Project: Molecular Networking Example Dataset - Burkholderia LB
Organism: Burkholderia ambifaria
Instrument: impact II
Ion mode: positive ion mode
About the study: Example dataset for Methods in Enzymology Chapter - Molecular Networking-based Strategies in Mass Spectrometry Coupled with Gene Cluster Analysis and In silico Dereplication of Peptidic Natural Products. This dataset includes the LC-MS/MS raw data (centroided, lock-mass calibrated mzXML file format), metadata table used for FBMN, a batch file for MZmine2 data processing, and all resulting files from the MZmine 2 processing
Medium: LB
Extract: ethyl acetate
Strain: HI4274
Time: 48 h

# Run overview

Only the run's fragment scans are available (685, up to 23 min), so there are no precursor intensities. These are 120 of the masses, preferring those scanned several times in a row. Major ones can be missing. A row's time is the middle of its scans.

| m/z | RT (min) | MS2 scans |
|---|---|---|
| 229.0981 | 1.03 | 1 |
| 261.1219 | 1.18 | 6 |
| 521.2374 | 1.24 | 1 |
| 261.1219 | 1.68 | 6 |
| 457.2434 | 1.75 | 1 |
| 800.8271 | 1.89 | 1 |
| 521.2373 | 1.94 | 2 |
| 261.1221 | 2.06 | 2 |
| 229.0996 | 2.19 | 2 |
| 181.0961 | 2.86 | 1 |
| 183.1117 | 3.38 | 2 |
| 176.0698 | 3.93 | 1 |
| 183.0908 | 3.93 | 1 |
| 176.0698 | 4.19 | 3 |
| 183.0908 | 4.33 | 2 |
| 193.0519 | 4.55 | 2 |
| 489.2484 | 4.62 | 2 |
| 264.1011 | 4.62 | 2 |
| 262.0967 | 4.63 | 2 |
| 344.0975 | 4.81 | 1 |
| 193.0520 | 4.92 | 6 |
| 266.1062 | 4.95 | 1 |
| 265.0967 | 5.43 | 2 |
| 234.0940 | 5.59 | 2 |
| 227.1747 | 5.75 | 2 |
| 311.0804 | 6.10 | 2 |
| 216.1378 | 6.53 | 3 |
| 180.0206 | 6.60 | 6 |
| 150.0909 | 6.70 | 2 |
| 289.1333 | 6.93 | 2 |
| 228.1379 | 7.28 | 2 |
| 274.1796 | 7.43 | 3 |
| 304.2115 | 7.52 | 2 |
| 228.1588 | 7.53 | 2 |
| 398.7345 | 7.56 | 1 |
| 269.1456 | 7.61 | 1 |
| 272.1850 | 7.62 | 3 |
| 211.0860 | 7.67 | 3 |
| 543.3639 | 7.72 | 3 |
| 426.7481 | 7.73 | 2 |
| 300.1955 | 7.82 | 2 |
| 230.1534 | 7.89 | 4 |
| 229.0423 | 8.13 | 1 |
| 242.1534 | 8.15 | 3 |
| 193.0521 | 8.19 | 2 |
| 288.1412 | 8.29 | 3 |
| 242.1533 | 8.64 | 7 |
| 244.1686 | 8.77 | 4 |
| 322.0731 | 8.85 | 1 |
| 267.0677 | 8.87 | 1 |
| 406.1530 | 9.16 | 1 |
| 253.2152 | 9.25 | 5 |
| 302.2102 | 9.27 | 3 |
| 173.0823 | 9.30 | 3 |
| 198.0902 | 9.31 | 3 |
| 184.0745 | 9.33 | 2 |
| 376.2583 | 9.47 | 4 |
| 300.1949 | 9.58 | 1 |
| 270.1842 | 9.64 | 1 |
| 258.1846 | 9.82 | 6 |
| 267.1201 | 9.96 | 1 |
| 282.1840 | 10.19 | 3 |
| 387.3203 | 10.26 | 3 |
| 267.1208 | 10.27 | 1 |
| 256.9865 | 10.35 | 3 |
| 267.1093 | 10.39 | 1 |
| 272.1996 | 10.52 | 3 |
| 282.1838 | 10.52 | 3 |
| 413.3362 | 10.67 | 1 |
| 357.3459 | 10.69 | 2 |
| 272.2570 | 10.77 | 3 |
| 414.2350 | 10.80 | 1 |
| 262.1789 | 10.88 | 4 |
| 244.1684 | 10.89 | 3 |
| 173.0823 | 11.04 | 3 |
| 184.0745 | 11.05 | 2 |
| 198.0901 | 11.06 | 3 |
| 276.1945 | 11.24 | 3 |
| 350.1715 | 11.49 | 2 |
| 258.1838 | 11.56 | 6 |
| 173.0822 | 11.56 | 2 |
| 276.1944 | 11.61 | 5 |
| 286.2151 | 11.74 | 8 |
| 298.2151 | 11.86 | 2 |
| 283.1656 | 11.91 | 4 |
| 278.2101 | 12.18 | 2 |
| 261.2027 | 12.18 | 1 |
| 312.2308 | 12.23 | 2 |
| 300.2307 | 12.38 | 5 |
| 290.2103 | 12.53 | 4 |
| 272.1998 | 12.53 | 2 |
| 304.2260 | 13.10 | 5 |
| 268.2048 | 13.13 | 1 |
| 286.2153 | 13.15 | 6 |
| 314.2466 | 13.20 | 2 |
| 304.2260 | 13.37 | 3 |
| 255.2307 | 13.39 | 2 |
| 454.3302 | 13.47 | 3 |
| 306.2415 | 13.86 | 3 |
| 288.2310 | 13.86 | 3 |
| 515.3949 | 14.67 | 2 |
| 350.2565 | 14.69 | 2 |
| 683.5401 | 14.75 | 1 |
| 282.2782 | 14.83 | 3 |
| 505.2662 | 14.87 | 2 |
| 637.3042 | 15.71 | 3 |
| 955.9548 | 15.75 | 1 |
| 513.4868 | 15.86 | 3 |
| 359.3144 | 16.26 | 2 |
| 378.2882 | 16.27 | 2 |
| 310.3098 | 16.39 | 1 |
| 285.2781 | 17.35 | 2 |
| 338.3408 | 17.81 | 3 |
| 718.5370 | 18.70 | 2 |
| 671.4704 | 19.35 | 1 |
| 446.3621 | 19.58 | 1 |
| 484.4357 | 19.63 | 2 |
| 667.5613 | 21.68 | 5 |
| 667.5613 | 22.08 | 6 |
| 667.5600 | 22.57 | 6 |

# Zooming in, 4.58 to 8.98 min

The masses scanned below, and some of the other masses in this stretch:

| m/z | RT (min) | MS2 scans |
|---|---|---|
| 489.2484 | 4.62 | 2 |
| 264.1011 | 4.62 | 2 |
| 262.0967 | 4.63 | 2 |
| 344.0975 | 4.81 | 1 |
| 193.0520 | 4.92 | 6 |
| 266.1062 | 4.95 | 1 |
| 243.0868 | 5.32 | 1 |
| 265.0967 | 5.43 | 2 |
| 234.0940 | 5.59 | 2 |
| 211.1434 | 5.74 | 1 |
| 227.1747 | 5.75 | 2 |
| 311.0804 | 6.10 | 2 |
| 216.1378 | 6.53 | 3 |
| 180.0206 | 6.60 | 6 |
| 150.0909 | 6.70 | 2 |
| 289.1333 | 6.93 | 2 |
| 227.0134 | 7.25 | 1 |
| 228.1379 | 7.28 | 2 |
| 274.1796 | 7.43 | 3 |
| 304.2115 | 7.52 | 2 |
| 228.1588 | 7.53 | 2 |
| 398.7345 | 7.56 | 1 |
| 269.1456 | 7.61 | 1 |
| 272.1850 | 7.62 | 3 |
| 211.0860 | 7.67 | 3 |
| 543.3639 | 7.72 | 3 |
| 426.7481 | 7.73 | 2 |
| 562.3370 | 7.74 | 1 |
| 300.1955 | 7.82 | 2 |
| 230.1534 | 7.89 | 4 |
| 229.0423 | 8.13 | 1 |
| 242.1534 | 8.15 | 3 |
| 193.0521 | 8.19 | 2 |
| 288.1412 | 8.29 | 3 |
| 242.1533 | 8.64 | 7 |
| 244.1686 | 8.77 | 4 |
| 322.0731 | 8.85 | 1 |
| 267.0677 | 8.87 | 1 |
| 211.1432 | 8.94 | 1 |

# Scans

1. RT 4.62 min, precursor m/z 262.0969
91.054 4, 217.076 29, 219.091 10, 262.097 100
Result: Ion C16H12N3O+, likely [M+H]+ of C16H11N3O; structure open. This scan alone may not settle the call.
Peaks: 91.054 = C7H7+; 217.076 = C15H9N2+ (CH3NO lost); 219.091 = C15H11N2+ (HNCO lost); 262.097 = C16H12N3O+ (precursor)

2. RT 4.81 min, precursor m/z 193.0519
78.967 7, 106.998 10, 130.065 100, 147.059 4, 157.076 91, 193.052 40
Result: Ion C10H10ClN2+, likely [M+H]+ of C10H9ClN2; structure open.
Peaks: 130.065 = C9H8N+ (CH2ClN lost); 157.076 = C10H9N2+ (HCl lost); 193.052 = C10H10ClN2+ (precursor)

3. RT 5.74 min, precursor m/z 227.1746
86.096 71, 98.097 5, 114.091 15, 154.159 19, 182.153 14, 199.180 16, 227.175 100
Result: [M+H]+ of C12H22N2O2; a weak lead is Cyclo(L-leucyl-leucyl), CC(C)CC1NC(=O)C(CC(C)C)NC1=O or something close to it. Likely class: Carboxylic acids and derivatives.
Peaks: 86.096 = C5H12N+; 98.097 = C6H12N+; 114.091 = C6H12NO+; 154.159 = C10H20N+ (C2H3NO2 lost); 182.153 = C11H20NO+ (CH3NO lost); 199.180 = C11H23N2O+ (CO lost); 227.175 = C12H23N2O2+ (precursor)

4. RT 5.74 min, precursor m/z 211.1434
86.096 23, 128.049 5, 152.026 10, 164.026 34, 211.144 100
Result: Ion C11H19N2O2+, likely [M+H]+ of C11H18N2O2; structure open.

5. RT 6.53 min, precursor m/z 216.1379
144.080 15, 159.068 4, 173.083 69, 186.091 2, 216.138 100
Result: Ion C14H18NO+, likely [M+H]+ of C14H17NO; structure open. Likely class: Quinolines and derivatives.
Peaks: 144.080 = C10H10N+ (C4H8O lost); 216.138 = C14H18NO+ (precursor)

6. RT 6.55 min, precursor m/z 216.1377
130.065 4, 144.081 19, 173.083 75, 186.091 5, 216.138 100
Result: Ion C14H18NO+, likely [M+H]+ of C14H17NO; structure open.
Peaks: 130.065 = C9H8N+ (C5H10O lost); 144.081 = C10H10N+ (C4H8O lost); 186.091 = C12H12NO+ (C2H6 lost); 216.138 = C14H18NO+ (precursor)

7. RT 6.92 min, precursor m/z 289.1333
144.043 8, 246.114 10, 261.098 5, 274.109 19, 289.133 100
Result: Ion C19H17N2O+, likely [M+H]+ of C19H16N2O; structure open.
Peaks: 144.043 = C9H6NO+; 289.133 = C19H17N2O+ (precursor)

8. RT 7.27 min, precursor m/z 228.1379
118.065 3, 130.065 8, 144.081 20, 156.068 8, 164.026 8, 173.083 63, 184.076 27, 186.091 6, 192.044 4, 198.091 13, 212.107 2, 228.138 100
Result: Tentative formulas, best first: C15H18NO+, score 0.94. If right, neutral C15H17NO, [M+H]+. Under C15H18NO+: assigned ions: 198.091 C13H12NO+, 186.091 C12H12NO+, 184.076 C12H10NO+, 144.081 C10H10N+, 130.065 C9H8N+, 118.065 C8H8N+.

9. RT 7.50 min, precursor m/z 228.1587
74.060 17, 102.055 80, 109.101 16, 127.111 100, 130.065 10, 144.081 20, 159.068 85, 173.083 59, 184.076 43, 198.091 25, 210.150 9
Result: Low-mass fragments fit 109.101 C8H13+, 102.055 C4H8NO2+, 74.060 C3H8NO+.

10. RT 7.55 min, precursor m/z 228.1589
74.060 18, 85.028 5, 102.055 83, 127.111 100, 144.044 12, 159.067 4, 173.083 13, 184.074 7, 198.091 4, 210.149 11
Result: [M+H]+ of C12H21NO3; best candidate, uncertain: C8-homoserine lactone, CCCCCCCC(=O)NC1CCOC1=O. Likely class: Carboxylic acids and derivatives.
Peaks: 74.060 = C3H8NO+; 85.028 = C4H5O2+; 102.055 = C4H8NO2+; 127.111 = C8H15O+; 210.149 = C12H20NO2+ (H2O lost)
Candidates for C12H21NO3 [M+H]+, with the chance of each: C8-homoserine lactone, CCCCCCCC(=O)NC1CCOC1=O (0.63); CCCCC(C)CC(=O)NC1CCOC1=O (in silico) (0.03); other (0.34)

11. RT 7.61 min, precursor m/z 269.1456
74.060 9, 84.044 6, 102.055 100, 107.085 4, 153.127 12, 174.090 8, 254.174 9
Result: Low-mass fragments fit 102.055 C4H8NO2+, 84.044 C4H6NO+, 74.060 C3H8NO+.

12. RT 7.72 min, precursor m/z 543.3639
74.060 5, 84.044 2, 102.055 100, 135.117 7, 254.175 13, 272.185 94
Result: Composition C28H51N2O8+; not identified further. Likely class: Carboxylic acids and derivatives.
Peaks: 74.060 = C3H8NO+; 102.055 = C4H8NO2+; 135.117 = C10H15+; 254.175 = C14H24NO3+; 272.185 = C14H26NO4+

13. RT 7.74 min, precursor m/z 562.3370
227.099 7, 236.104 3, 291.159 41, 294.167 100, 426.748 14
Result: Tentative formulas, best first: C31H48NO8+, score 0.14.

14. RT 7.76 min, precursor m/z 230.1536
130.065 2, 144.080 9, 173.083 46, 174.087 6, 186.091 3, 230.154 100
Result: [M+H]+ of C15H19NO; best candidate, uncertain: 3-Methyl-2-pentyl-1H-quinolin-4-one, CCCCCc1[nH]c2ccccc2c(=O)c1C. Likely class: Quinolines and derivatives.
Peaks: 130.065 = C9H8N+; 144.080 = C10H10N+ (C5H10O lost); 186.091 = C12H12NO+ (C3H8 lost); 230.154 = C15H20NO+ (precursor)
Candidates for C15H19NO [M+H]+, with the chance of each: 3-Methyl-2-pentyl-1H-quinolin-4-one, CCCCCc1[nH]c2ccccc2c(=O)c1C (0.62); 1-Methyl-2-pentyl-4(1H)-quinolinone, CCCCCc1cc(=O)c2ccccc2n1C (0.04); 2-methyl-3-pentyl-1H-quinolin-4-one, CCCCCc1c(C)[nH]c2ccccc2c1=O (0.04); other (0.30)

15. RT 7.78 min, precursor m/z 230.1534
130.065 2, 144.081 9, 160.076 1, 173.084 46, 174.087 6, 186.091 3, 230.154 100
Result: [M+H]+ of C15H19NO; best candidate, uncertain: 3-Methyl-2-pentyl-1H-quinolin-4-one, CCCCCc1[nH]c2ccccc2c(=O)c1C. Likely class: Quinolines and derivatives.
Peaks: 130.065 = C9H8N+; 144.081 = C10H10N+ (C5H10O lost); 186.091 = C12H12NO+ (C3H8 lost); 230.154 = C15H20NO+ (precursor)
Candidates for C15H19NO [M+H]+, with the chance of each: 3-Methyl-2-pentyl-1H-quinolin-4-one, CCCCCc1[nH]c2ccccc2c(=O)c1C (0.61); 1-Methyl-2-pentyl-4(1H)-quinolinone, CCCCCc1cc(=O)c2ccccc2n1C (0.04); 2-methyl-3-pentyl-1H-quinolin-4-one, CCCCCc1c(C)[nH]c2ccccc2c1=O (0.04); other (0.31)

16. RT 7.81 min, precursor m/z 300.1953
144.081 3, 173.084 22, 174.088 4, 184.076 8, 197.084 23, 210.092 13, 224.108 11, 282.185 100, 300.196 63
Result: Ion C19H26NO2+, likely [M+H]+ of C19H25NO2; structure open. Likely class: Quinolines and derivatives.
Peaks: 184.076 = C12H10NO+; 282.185 = C19H24NO+ (H2O lost); 300.196 = C19H26NO2+ (precursor)
Candidates for C19H25NO2 [M+H]+, with the chance of each: 2-[(E)-1-hydroxynon-2-enyl]-3-methyl-1H-quinolin-4-one, CCCCCCC=CC(O)c1[nH]c2ccccc2c(=O)c1C (0.06); CCCCCC(O)C=CCc1[nH]c2ccccc2c(=O)c1C (in silico) (0.06); other (0.88)

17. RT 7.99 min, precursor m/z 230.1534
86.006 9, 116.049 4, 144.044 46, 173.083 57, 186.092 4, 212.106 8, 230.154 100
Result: Ion C15H20NO+, likely [M+H]+ of C15H19NO; structure open. Likely class: Quinolines and derivatives.
Peaks: 116.049 = C8H6N+; 144.044 = C9H6NO+ (C6H14 lost); 186.092 = C12H12NO+ (C3H8 lost); 230.154 = C15H20NO+ (precursor)
Candidates for C15H19NO [M+H]+, with the chance of each: 1-Methyl-2-pentyl-4(1H)-quinolinone, CCCCCc1cc(=O)c2ccccc2n1C (0.32); 4-methoxy-2-pentylquinoline, CCCCCc1cc(OC)c2ccccc2n1 (0.11); 3-Methyl-2-pentyl-1H-quinolin-4-one, CCCCCc1[nH]c2ccccc2c(=O)c1C (0.03); other (0.54)

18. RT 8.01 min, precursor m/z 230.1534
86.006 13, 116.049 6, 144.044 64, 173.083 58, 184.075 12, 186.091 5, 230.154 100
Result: Ion C15H20NO+, likely [M+H]+ of C15H19NO; structure open. Likely class: Quinolines and derivatives.
Peaks: 116.049 = C8H6N+; 144.044 = C9H6NO+ (C6H14 lost); 186.091 = C12H12NO+ (C3H8 lost); 230.154 = C15H20NO+ (precursor)
Candidates for C15H19NO [M+H]+, with the chance of each: 1-Methyl-2-pentyl-4(1H)-quinolinone, CCCCCc1cc(=O)c2ccccc2n1C (0.32); 4-methoxy-2-pentylquinoline, CCCCCc1cc(OC)c2ccccc2n1 (0.11); 3-Methyl-2-pentyl-1H-quinolin-4-one, CCCCCc1[nH]c2ccccc2c(=O)c1C (0.03); other (0.54)

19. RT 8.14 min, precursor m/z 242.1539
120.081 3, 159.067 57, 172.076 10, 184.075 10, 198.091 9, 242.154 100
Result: Composition C16H20NO+; not identified further. Likely class: Quinolines and derivatives.
Peaks: 120.081 = C8H10N+; 172.076 = C11H10NO+ (C5H10 lost); 184.075 = C12H10NO+ (C4H10 lost); 198.091 = C13H12NO+ (C3H8 lost); 242.154 = C16H20NO+ (precursor)

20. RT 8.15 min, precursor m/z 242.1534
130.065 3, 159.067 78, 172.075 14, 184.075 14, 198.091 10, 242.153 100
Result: Level 3: C16H19NO | [M+H]+ | 2-(hept-2-en-1-yl)quinolin-4(1H)-one or isomer | CCCCC=CCc1cc(=O)c2ccccc2[nH]1. Compound class: Organoheterocyclic compounds > Quinolines and derivatives.
Peaks: 130.065 = C9H8N+; 172.075 = C11H10NO+ (C5H10 lost); 184.075 = C12H10NO+ (C4H10 lost); 198.091 = C13H12NO+ (C3H8 lost); 242.153 = C16H20NO+ (precursor)

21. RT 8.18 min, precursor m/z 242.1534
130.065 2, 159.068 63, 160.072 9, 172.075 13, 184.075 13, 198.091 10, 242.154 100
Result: Tentative: 2-(hept-2-en-1-yl)quinolin-4(1H)-one (C16H19NO, [M+H]+), CCCCC=CCc1cc(=O)c2ccccc2[nH]1, or a close isomer. Compound class: Quinolines and derivatives.
Peaks: 130.065 = C9H8N+; 172.075 = C11H10NO+ (C5H10 lost); 184.075 = C12H10NO+ (C4H10 lost); 198.091 = C13H12NO+ (C3H8 lost); 242.154 = C16H20NO+ (precursor)

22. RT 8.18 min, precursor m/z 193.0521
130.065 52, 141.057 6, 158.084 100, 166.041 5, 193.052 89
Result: Ion C10H10ClN2+, likely [M+H]+ of C10H9ClN2; structure open.
Peaks: 130.065 = C9H8N+ (CH2ClN lost); 166.041 = C9H9ClN+ (HCN lost); 193.052 = C10H10ClN2+ (precursor)
Candidates for C10H9ClN2 [M+H]+, with the chance of each: 4-(2-Amino-3-chlorophenyl)pyrrole, Nc1c(Cl)cccc1-c1cc[nH]c1 (0.09); Nc1cc(Cl)c(N)c2ccccc12 (in silico) (0.03); other (0.88)

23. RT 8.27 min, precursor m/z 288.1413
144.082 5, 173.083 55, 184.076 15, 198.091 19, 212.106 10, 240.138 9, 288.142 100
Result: Tentative formulas, best first: C17H22NOS+, score 0.61. If right, neutral C17H21NOS, [M+H]+. Under C17H22NOS+: peaks explained: 240.138 C16H18NO+, 212.106 C14H14NO+, 198.091 C13H12NO+, 184.076 C12H10NO+. Neutral losses: CH4S to 240.138.

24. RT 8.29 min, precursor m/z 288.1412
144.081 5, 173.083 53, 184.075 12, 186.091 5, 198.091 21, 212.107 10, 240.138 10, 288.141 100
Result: Tentative formulas, best first: C17H22NOS+, score 0.76. If right, neutral C17H21NOS, [M+H]+. Under C17H22NOS+: assigned ions: 240.138 C16H18NO+, 212.107 C14H14NO+, 198.091 C13H12NO+, 186.091 C12H12NO+, 184.075 C12H10NO+, 144.081 C10H10N+. Neutral losses: CH4S to 240.138.

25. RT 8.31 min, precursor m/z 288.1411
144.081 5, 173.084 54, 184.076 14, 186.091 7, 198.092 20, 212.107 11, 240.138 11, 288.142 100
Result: Tentative formulas, best first: C17H22NOS+, score 0.79; C13H22NO6+, score 0.11. If right, neutral C17H21NOS, [M+H]+. Under C17H22NOS+: assigned ions: 240.138 C16H18NO+, 212.107 C14H14NO+, 198.092 C13H12NO+, 186.091 C12H12NO+, 184.076 C12H10NO+, 144.081 C10H10N+. Neutral losses: CH4S to 240.138.

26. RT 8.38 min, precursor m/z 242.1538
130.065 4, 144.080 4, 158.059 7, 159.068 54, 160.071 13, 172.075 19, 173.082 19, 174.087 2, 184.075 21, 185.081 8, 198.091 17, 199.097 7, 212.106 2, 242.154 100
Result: 2-(hept-2-en-1-yl)quinolin-4(1H)-one, C16H19NO, [M+H]+, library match (level 2). SMILES [nH]1c(CC=CCCCC)cc(=O)c2ccccc12 Stereochemistry is not determined.
Peaks: 130.065 = C9H8N+; 144.080 = C10H10N+ (C6H10O lost); 158.059 = C10H8NO+ (C6H12 lost); 172.075 = C11H10NO+ (C5H10 lost); 184.075 = C12H10NO+ (C4H10 lost); 198.091 = C13H12NO+ (C3H8 lost); 212.106 = C14H14NO+ (C2H6 lost); 242.154 = C16H20NO+ (precursor)

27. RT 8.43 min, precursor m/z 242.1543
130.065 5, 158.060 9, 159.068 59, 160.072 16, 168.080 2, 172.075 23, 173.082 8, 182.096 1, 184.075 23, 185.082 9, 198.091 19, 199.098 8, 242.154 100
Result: Level 2: 2-(hept-2-en-1-yl)quinolin-4(1H)-one | C16H19NO | [M+H]+ | CCCCC=CCc1cc(=O)c2ccccc2[nH]1. Compound class: Organoheterocyclic compounds / Quinolines and derivatives.
Peaks: 130.065 = C9H8N+; 158.060 = C10H8NO+ (C6H12 lost); 172.075 = C11H10NO+ (C5H10 lost); 184.075 = C12H10NO+ (C4H10 lost); 198.091 = C13H12NO+ (C3H8 lost); 242.154 = C16H20NO+ (precursor)

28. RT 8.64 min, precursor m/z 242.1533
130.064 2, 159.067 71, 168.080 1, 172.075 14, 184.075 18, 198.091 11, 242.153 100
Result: C16H19NO, [M+H]+: 2-(hept-2-en-1-yl)quinolin-4(1H)-one or an isomer (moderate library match). CCCCC=CCc1cc(=O)c2ccccc2[nH]1.
Peaks: 130.064 = C9H8N+; 172.075 = C11H10NO+ (C5H10 lost); 184.075 = C12H10NO+ (C4H10 lost); 198.091 = C13H12NO+ (C3H8 lost); 242.153 = C16H20NO+ (precursor)

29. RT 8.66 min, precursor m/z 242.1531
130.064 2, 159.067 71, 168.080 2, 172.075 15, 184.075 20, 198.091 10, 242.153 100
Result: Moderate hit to 2-(hept-2-en-1-yl)quinolin-4(1H)-one, c1cccc2[nH]c(CC=CCCCC)cc(=O)c12; C16H19NO as [M+H]+. The formula is firmer than the structure.
Peaks: 130.064 = C9H8N+; 172.075 = C11H10NO+ (C5H10 lost); 184.075 = C12H10NO+ (C4H10 lost); 198.091 = C13H12NO+ (C3H8 lost); 242.153 = C16H20NO+ (precursor)

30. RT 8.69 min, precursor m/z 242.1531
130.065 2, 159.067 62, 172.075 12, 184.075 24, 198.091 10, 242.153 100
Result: Tentative: 2-(hept-2-en-1-yl)quinolin-4(1H)-one (C16H19NO, [M+H]+), CCCCC=CCc1cc(=O)c2ccccc2[nH]1, or a close isomer.
Peaks: 130.065 = C9H8N+; 172.075 = C11H10NO+ (C5H10 lost); 184.075 = C12H10NO+ (C4H10 lost); 198.091 = C13H12NO+ (C3H8 lost); 242.153 = C16H20NO+ (precursor)

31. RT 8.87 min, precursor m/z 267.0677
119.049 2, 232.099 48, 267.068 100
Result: Ion C16H12ClN2+, likely [M+H]+ of C16H11ClN2; structure open.

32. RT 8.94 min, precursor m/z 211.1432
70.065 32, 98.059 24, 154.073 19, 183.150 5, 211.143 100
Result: [M+H]+ of C11H18N2O2; a weak lead is Cyclo(proline-leucine), CC(C)CC1NC(=O)C2CCCN2C1=O or something close to it. Likely class: Carboxylic acids and derivatives.
Peaks: 70.065 = C4H8N+; 98.059 = C5H8NO+; 183.150 = C10H19N2O+ (CO lost); 211.143 = C11H19N2O2+ (precursor)

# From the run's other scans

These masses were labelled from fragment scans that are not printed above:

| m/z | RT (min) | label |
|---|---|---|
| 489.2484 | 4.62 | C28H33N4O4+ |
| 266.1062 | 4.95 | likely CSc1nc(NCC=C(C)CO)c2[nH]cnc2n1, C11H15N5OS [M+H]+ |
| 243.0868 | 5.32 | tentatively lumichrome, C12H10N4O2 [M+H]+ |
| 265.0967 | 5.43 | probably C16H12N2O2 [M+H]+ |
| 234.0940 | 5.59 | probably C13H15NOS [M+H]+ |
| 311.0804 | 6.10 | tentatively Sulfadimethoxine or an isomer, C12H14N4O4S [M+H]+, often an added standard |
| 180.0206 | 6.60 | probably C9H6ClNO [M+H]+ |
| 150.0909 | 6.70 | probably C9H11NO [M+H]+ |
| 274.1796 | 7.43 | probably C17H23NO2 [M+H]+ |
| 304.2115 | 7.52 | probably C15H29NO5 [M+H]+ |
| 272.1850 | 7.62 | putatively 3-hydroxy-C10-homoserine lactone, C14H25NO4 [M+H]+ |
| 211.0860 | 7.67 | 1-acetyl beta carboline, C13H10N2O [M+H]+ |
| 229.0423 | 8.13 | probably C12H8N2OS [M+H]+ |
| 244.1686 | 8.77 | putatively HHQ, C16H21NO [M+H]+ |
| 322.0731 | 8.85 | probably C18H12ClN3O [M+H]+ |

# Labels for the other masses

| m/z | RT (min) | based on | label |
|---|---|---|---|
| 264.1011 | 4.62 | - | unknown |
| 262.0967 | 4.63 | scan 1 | probably C16H11N3O [M+H]+ |
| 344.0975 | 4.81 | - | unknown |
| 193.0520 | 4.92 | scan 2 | probably C10H9ClN2 [M+H]+ |
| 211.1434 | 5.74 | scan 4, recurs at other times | probably C11H18N2O2 [M+H]+ (perhaps background, or a peak's tail) |
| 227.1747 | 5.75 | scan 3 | tentatively Cyclo(L-leucyl-leucyl) or an isomer, C12H22N2O2 [M+H]+ |
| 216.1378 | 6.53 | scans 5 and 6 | probably C14H17NO [M+H]+ |
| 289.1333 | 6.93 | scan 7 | probably C19H16N2O [M+H]+ |
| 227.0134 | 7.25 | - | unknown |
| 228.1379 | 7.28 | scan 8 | unknown |
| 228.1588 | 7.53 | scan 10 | tentatively C8-homoserine lactone, C12H21NO3 [M+H]+ |
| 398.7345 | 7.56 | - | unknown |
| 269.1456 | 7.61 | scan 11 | unknown |
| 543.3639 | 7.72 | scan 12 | C28H51N2O8+ |
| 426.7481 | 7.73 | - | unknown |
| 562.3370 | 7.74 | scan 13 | unknown |
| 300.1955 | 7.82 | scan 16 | probably C19H25NO2 [M+H]+ |
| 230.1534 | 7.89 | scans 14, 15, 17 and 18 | tentatively 3-Methyl-2-pentyl-1H-quinolin-4-one, C15H19NO [M+H]+ |
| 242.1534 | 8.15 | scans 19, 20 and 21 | tentatively 2-(hept-2-en-1-yl)quinolin-4(1H)-one or an isomer, C16H19NO [M+H]+ |
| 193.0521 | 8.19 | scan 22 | probably C10H9ClN2 [M+H]+ |
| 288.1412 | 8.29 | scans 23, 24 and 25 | unknown |
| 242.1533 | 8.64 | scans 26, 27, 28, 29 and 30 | putatively 2-(hept-2-en-1-yl)quinolin-4(1H)-one, C16H19NO [M+H]+ |
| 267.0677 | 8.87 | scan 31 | probably C16H11ClN2 [M+H]+ |
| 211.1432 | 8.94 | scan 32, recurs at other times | tentatively Cyclo(proline-leucine) or an isomer, C11H18N2O2 [M+H]+ (perhaps background, or a peak's tail) |